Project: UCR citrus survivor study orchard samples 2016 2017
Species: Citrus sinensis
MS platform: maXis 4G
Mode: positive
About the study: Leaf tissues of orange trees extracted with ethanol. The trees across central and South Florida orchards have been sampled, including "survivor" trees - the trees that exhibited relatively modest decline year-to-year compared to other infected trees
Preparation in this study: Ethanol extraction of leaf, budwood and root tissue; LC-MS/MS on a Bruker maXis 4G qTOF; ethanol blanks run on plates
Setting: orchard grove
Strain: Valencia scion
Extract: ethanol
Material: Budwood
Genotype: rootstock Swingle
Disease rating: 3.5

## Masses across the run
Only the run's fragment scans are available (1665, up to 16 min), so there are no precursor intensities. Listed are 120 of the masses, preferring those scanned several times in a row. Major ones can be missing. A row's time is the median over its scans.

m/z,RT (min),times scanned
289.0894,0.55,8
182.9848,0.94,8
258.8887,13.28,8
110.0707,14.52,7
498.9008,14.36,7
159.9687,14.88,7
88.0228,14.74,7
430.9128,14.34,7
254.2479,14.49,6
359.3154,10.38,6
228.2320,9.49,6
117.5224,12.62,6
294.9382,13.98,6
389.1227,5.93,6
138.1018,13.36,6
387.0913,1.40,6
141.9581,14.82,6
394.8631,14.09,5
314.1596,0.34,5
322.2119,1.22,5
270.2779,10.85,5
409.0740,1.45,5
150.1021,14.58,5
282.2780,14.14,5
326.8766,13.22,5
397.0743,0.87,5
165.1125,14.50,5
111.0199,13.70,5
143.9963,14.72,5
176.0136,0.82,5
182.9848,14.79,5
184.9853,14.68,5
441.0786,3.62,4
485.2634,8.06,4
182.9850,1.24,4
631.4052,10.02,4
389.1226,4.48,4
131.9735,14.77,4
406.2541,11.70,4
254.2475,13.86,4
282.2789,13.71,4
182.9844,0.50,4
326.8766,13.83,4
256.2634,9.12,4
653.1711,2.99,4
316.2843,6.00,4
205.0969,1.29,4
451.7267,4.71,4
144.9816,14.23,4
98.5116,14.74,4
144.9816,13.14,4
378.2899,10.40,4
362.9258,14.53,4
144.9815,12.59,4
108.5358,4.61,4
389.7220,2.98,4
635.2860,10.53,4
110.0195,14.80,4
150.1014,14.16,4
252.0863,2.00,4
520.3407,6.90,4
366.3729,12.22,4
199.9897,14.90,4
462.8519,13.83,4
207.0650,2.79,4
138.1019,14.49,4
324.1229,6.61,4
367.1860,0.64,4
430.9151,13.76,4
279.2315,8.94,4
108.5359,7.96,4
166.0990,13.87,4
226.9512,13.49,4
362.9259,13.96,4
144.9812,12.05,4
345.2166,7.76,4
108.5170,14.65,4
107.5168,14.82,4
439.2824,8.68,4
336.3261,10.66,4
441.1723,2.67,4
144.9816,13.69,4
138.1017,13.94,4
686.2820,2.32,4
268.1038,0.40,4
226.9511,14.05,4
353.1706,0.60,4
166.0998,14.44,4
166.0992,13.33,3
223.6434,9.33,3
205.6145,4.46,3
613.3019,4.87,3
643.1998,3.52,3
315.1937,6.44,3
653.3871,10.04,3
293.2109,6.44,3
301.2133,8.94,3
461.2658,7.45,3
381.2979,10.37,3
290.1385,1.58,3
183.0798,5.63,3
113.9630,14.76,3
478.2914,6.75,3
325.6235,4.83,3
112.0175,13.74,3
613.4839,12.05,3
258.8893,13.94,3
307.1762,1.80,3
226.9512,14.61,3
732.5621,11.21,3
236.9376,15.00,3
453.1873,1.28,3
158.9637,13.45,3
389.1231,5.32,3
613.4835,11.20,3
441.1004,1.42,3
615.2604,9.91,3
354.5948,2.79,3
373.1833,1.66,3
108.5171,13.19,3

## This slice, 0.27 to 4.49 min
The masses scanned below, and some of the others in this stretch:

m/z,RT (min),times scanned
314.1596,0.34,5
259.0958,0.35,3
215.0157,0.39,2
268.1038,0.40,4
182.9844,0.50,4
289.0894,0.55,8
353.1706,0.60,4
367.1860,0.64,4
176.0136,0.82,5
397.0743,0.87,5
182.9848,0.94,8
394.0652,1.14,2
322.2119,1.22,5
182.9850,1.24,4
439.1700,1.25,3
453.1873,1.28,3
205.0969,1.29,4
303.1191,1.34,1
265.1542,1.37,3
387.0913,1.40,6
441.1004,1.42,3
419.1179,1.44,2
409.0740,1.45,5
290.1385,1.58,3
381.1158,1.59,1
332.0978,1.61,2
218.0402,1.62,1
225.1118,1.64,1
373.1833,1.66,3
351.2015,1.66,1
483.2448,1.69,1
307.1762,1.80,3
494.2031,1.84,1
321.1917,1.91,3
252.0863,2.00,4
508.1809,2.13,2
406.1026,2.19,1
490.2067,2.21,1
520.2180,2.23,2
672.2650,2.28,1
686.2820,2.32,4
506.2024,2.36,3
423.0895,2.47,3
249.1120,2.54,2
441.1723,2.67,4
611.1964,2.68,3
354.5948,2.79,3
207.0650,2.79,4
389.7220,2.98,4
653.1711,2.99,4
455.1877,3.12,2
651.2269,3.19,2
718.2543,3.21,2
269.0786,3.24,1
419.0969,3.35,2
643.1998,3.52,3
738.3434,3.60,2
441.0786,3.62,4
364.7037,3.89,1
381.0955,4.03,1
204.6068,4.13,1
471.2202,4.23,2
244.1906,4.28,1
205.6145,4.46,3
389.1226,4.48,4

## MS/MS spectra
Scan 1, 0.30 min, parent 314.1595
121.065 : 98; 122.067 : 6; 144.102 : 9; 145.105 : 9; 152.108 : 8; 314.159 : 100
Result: Ion formula probably C15H24NO6+. (p = 0.54).
Peak assignments: 314.159 C15H24NO6+ precursor | 152.108 C9H14NO+ | 144.102 C7H14NO2+ | 121.065 C8H9O+

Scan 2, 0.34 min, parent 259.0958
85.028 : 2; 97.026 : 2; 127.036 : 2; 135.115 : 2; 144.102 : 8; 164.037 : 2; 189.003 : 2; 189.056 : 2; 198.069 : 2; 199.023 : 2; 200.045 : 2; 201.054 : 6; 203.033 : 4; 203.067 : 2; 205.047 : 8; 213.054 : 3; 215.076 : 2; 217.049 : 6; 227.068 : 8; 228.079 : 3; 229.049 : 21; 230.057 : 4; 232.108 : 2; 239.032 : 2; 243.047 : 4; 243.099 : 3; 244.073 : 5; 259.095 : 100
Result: Tentatively Xanthoxyletin, COc1c2c(cc3oc(=O)ccc13)OC(C)(C)C=C2 or a related isomer (C15H14O4, [M+H]+). (p = 0.55).
Possible structures for C15H14O4 [M+H]+ (probability): Xanthoxyletin, COc1c2c(cc3oc(=O)ccc13)OC(C)(C)C=C2 (12%) | 4-methoxy-8,8-dimethylpyrano[2,3-f]chromen-2-one, COc1cc(=O)oc2c3c(ccc12)OC(C)(C)C=C3 (12%) | 5-Methoxyseselin, COc1cc2c(c3oc(=O)ccc13)C=CC(C)(C)O2 (5%) | Alloxanthoxyletin, COc1cc2oc(=O)ccc2c2c1C=CC(C)(C)O2 (4%) | other (67%)
Peak assignments: 259.095 C15H15O4+ precursor | 229.049 C13H9O4+ | 217.049 C12H9O4+ | 213.054 C13H9O3+ | 203.033 C11H7O4+ | 201.054 C12H9O3+ | 189.056 C11H9O3+ | 85.028 C4H5O2+

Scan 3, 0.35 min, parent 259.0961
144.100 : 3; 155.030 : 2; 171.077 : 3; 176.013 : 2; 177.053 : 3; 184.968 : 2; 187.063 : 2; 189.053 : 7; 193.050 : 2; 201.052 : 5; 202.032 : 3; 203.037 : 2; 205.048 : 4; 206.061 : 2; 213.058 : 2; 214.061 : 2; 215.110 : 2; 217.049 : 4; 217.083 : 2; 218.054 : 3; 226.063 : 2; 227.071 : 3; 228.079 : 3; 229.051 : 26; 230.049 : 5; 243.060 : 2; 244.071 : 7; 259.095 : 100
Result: Likely formula C15H14O4 ([M+H]+, ion C15H15O4+).

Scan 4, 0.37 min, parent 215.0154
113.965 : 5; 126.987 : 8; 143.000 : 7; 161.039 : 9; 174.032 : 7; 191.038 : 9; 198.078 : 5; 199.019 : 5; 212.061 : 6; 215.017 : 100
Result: Ion formula C6H8NaO7+; adduct and structure open. Another ion of the same compound would help confirm this.

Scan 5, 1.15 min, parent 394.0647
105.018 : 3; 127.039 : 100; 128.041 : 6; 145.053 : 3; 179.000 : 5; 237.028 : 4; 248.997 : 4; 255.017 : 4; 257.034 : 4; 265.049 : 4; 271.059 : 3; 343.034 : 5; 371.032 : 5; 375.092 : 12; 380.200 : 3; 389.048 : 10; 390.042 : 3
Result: Candidate ion formulas, none certain: C12H17N3O10P+ 0.18.

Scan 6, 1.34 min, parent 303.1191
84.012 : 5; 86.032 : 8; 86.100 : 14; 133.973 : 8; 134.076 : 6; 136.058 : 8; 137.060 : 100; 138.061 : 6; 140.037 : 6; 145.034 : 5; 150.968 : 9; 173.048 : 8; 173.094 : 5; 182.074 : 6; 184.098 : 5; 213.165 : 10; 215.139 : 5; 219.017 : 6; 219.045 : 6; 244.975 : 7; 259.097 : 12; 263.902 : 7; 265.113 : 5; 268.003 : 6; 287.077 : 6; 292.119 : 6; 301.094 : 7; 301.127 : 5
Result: Ion formula probably C15H20NaO5+. A better scan would help confirm this. (p = 0.79).
Peak assignments: 215.139 C13H20NaO+ | 173.094 C10H14NaO+ | 137.060 C8H9O2+

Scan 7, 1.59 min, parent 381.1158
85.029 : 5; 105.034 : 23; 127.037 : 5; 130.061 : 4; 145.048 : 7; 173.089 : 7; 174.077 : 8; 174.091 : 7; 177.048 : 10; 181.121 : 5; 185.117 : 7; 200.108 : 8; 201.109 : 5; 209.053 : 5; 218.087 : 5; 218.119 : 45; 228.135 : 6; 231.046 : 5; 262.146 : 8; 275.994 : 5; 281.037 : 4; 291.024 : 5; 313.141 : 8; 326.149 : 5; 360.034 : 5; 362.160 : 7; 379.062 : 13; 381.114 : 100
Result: Ion formula C16H22NaO9+; adduct and structure open. Another ion of the same compound would help confirm this.

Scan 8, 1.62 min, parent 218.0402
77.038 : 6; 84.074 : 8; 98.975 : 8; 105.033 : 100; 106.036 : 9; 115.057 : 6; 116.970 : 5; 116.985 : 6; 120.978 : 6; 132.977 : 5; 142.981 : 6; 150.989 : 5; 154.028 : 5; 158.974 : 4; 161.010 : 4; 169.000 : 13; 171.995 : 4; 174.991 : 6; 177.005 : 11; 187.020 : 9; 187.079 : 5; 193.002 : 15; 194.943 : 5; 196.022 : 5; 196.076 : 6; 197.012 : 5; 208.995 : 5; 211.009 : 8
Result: Candidate ion formulas, none certain: C6H8N3O6+ 0.16.

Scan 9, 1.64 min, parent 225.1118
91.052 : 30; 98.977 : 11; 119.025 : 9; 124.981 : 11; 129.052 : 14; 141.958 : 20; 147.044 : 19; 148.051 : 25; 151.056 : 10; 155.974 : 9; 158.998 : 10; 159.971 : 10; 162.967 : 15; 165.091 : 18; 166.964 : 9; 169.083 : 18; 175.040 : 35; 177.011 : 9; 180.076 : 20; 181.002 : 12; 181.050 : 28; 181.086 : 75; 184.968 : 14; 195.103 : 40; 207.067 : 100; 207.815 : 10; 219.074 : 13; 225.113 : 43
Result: Ion formula probably C12H17O4+. A better scan would help confirm this. Some main peaks are unassigned, so the spectrum may be mixed.

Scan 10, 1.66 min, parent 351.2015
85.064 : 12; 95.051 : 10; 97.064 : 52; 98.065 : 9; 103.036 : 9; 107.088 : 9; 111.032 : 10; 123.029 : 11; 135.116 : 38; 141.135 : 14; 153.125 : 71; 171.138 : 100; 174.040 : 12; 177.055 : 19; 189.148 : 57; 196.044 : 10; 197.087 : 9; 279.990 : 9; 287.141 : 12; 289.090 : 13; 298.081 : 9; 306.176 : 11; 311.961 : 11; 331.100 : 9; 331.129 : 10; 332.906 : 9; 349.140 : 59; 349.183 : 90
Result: Likely formula C16H30O8 ([M+H]+, ion C16H31O8+).

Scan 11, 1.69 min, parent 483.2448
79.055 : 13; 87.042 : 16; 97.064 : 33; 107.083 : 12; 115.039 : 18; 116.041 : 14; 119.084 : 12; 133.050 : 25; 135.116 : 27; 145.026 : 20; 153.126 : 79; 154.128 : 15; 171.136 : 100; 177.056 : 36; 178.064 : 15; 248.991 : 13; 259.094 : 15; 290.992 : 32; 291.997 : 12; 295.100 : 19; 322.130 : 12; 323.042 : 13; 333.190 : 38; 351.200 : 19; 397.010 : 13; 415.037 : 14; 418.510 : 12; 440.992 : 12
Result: Mass differences fit C5H8O4 to 351.200. Fragments with one fitting formula: 115.039 C5H7O3+, 79.055 C6H7+.

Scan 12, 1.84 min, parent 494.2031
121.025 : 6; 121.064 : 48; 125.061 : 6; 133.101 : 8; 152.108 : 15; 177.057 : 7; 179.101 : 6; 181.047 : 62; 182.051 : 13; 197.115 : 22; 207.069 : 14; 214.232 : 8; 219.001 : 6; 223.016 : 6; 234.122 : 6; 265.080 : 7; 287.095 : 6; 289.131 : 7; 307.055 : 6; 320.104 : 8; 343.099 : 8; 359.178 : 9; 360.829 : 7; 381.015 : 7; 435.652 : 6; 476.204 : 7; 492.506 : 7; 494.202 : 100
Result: Fragments with one fitting formula: 152.108 C9H14NO+, 125.061 C7H9O2+.

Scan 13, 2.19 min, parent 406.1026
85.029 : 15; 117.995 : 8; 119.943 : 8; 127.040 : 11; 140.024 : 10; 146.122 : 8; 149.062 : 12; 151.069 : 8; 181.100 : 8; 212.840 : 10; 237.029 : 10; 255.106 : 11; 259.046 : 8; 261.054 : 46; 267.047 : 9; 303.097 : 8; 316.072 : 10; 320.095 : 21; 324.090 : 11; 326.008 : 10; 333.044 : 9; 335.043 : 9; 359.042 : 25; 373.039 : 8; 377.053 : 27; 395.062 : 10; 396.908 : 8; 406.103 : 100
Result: Fragments with one fitting formula: 85.029 C4H5O2+.

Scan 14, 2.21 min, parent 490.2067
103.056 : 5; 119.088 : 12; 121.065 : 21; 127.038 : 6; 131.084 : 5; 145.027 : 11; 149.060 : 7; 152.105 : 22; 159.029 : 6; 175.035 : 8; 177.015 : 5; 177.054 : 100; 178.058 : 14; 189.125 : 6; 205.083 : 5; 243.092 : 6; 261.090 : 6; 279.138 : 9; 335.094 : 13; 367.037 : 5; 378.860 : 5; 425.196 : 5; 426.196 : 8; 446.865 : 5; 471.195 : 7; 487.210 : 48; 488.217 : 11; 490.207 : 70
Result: Ion formula C25H32NO9+; adduct and structure open. A better scan would help confirm this. (p = 0.95).
Peak assignments: 490.207 C25H32NO9+ precursor | 279.138 C19H19O2+ | 261.090 C18H13O2+ | 177.054 C10H9O3+ | 159.029 C6H7O5+ | 149.060 C9H9O2+ | 145.027 C9H5O2+ | 131.084 C10H11+ | 127.038 C6H7O3+ | 121.065 C8H9O+

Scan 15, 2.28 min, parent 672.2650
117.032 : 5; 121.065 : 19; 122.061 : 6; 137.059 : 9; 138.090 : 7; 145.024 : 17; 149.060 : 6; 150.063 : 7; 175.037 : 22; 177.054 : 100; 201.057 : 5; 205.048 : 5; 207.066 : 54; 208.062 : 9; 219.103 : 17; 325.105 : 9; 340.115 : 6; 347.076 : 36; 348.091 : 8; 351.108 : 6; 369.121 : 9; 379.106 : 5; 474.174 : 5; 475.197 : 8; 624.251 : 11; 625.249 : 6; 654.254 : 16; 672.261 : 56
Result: Mass differences fit H2O to 654.254. Fragments with one fitting formula: 122.061 C7H8NO+.

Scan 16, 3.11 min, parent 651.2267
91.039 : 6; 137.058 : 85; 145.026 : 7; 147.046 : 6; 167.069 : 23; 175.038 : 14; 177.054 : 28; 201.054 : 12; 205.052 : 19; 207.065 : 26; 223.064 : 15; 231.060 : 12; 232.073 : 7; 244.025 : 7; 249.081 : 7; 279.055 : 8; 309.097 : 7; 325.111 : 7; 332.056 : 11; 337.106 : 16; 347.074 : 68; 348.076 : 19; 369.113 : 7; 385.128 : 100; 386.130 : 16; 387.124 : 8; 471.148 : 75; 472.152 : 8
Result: Ion formula probably C31H39O15+. (p = 0.60).
Possible structures for C31H38O15 [M+H]+ (probability): COc1cc(C2Oc3c(OC)cc(C=CC(=O)OCC4OC(OC(C)(C)C(=O)O)C(O)C(O)C4O)cc3C2CO)cc(OC)c1O (in silico) (10%) | other (90%)
Peak assignments: 471.148 C21H27O12+ | 385.128 C21H21O7+ | 347.074 C17H15O8+ | 337.106 C20H17O5+ | 325.111 C12H21O10+ | 309.097 C15H17O7+ | 207.065 C11H11O4+ | 201.054 C12H9O3+ | 177.054 C10H9O3+ | 175.038 C10H7O3+ | 167.069 C9H11O3+ | 137.058 C8H9O2+ | 91.039 C3H7O3+

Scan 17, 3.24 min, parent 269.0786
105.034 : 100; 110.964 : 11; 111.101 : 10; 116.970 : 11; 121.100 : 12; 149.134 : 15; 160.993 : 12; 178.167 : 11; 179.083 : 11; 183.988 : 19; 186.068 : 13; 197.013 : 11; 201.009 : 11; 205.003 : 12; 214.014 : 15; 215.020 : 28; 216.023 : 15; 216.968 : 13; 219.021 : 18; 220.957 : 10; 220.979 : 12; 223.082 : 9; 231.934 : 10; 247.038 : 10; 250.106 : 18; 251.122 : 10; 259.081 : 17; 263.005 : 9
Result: Ion formula probably C16H13O4+. A better scan would help confirm this. Some main peaks are unassigned, so the spectrum may be mixed.

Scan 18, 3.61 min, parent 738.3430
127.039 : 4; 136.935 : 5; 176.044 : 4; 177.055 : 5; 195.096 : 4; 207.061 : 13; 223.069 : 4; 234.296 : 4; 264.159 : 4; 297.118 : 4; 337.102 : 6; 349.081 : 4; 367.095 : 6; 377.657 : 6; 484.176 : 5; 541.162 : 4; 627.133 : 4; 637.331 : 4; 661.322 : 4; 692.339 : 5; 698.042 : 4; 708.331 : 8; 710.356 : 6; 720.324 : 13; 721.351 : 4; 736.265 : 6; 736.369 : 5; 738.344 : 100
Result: Mass differences fit CH2O to 708.331, CH2O2 to 692.339.

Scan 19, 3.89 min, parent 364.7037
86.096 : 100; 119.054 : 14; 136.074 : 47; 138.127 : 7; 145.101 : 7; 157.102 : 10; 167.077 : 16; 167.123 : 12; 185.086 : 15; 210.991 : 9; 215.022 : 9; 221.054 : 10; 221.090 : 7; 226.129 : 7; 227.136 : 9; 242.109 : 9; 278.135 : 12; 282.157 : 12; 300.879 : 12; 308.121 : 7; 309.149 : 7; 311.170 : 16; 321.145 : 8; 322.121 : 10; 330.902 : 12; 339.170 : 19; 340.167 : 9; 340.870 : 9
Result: Fragments with one fitting formula: 138.127 C9H16N+, 86.096 C5H12N+.

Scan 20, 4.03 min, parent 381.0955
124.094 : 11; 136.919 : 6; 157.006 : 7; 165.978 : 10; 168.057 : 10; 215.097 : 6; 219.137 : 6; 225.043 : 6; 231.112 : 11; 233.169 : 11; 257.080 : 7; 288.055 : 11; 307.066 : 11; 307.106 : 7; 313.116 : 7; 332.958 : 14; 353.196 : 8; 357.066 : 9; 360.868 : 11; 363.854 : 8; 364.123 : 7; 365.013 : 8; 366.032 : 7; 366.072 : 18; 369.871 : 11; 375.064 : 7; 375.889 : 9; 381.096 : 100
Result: Ion formula probably C19H18NaO7+. A better scan would help confirm this.

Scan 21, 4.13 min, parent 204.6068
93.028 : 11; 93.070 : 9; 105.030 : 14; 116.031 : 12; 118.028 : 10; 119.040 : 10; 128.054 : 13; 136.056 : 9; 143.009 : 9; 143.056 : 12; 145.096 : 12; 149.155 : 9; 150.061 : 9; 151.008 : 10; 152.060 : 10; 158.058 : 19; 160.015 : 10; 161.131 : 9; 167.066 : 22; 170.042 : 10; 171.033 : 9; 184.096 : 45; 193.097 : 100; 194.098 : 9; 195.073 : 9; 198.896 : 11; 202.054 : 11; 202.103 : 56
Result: Unknown.

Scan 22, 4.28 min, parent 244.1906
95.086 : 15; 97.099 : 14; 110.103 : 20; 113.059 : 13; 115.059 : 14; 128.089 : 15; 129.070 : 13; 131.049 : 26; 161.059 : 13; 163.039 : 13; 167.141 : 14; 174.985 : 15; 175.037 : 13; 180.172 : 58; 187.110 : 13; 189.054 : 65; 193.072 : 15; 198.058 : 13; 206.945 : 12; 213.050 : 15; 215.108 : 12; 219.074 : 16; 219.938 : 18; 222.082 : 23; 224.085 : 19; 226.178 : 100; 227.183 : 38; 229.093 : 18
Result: Ion formula C13H26NO3+; adduct and structure open.

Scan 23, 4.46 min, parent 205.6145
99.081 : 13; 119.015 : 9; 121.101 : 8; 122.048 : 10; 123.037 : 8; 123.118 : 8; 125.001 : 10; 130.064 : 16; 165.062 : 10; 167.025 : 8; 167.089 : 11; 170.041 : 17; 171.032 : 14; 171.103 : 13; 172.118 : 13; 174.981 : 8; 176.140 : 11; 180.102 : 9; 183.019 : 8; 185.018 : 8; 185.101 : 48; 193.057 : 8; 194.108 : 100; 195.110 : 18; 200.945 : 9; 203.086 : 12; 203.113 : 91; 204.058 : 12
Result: Unassigned.

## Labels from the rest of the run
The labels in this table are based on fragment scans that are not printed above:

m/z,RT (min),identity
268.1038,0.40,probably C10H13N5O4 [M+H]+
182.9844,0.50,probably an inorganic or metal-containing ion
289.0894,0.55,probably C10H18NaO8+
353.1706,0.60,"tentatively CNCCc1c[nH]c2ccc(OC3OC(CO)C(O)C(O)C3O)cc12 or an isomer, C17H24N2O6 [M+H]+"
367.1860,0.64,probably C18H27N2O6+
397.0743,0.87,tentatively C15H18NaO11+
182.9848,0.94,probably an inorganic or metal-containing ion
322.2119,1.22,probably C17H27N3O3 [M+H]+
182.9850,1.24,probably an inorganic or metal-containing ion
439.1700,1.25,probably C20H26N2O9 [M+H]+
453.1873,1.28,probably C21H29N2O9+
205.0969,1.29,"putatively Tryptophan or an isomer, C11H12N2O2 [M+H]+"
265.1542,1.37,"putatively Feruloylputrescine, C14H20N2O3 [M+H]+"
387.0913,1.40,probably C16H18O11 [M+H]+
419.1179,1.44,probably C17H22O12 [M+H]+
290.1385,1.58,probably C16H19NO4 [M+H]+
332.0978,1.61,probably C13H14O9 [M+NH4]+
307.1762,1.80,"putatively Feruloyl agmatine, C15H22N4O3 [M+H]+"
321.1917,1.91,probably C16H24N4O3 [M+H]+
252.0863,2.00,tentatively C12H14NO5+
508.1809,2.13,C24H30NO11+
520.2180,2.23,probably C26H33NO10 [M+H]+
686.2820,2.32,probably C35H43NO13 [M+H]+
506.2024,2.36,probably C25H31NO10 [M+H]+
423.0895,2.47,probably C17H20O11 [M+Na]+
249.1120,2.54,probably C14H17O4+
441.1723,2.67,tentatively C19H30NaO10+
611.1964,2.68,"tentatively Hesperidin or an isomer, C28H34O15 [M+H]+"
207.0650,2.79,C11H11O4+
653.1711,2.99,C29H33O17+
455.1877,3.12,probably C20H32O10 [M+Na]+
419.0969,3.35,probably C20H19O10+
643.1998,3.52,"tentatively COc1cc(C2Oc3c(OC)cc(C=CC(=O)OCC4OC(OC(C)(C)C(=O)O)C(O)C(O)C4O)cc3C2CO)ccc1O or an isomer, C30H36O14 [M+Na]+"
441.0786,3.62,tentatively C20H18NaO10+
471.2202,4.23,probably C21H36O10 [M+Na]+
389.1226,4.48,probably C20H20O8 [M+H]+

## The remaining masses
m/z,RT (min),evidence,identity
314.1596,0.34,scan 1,tentatively C15H24NO6+
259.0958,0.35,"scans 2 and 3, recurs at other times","tentatively Xanthoxyletin or an isomer, C15H14O4 [M+H]+ (perhaps background, or a peak's tail)"
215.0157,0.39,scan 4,probably C6H8NaO7+
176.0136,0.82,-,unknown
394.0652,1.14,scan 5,unknown
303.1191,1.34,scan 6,tentatively C15H20NaO5+
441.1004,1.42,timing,probably [M+Na]+ of the molecule that gives 419.1179 (C17H22O12)
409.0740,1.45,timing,probably [M+Na]+ of the molecule that gives 387.0913 (C16H18O11)
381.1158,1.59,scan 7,probably C16H22NaO9+
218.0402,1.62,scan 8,unknown
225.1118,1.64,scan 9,tentatively C12H17O4+ (the spectrum may be mixed)
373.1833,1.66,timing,probably [M+Na]+ of the molecule that gives 351.2015 (C16H30O8)
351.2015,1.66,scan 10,probably C16H30O8 [M+H]+
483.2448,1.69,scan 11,unknown
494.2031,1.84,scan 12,unknown
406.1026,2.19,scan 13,unknown
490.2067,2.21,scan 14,probably C25H32NO9+
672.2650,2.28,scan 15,unknown
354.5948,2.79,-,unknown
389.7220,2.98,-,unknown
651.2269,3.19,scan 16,tentatively C31H39O15+
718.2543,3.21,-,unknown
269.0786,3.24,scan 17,tentatively C16H13O4+ (the spectrum may be mixed)
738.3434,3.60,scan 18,unknown
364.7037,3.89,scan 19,unknown
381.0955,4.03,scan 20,tentatively C19H18NaO7+
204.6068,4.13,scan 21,unknown
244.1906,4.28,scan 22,probably C13H26NO3+
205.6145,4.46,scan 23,unknown

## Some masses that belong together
- At 1.40 min, 2 masses probably come from one molecule, C16H18O11: 387.0913 [M+H]+ and 409.0740 [M+Na]+.
- At 1.44 min, 2 masses probably come from one molecule, C17H22O12: 419.1179 [M+H]+ and 441.1004 [M+Na]+.
- At 1.66 min, 2 masses probably come from one molecule, C16H30O8: 351.2015 [M+H]+ and 373.1833 [M+Na]+.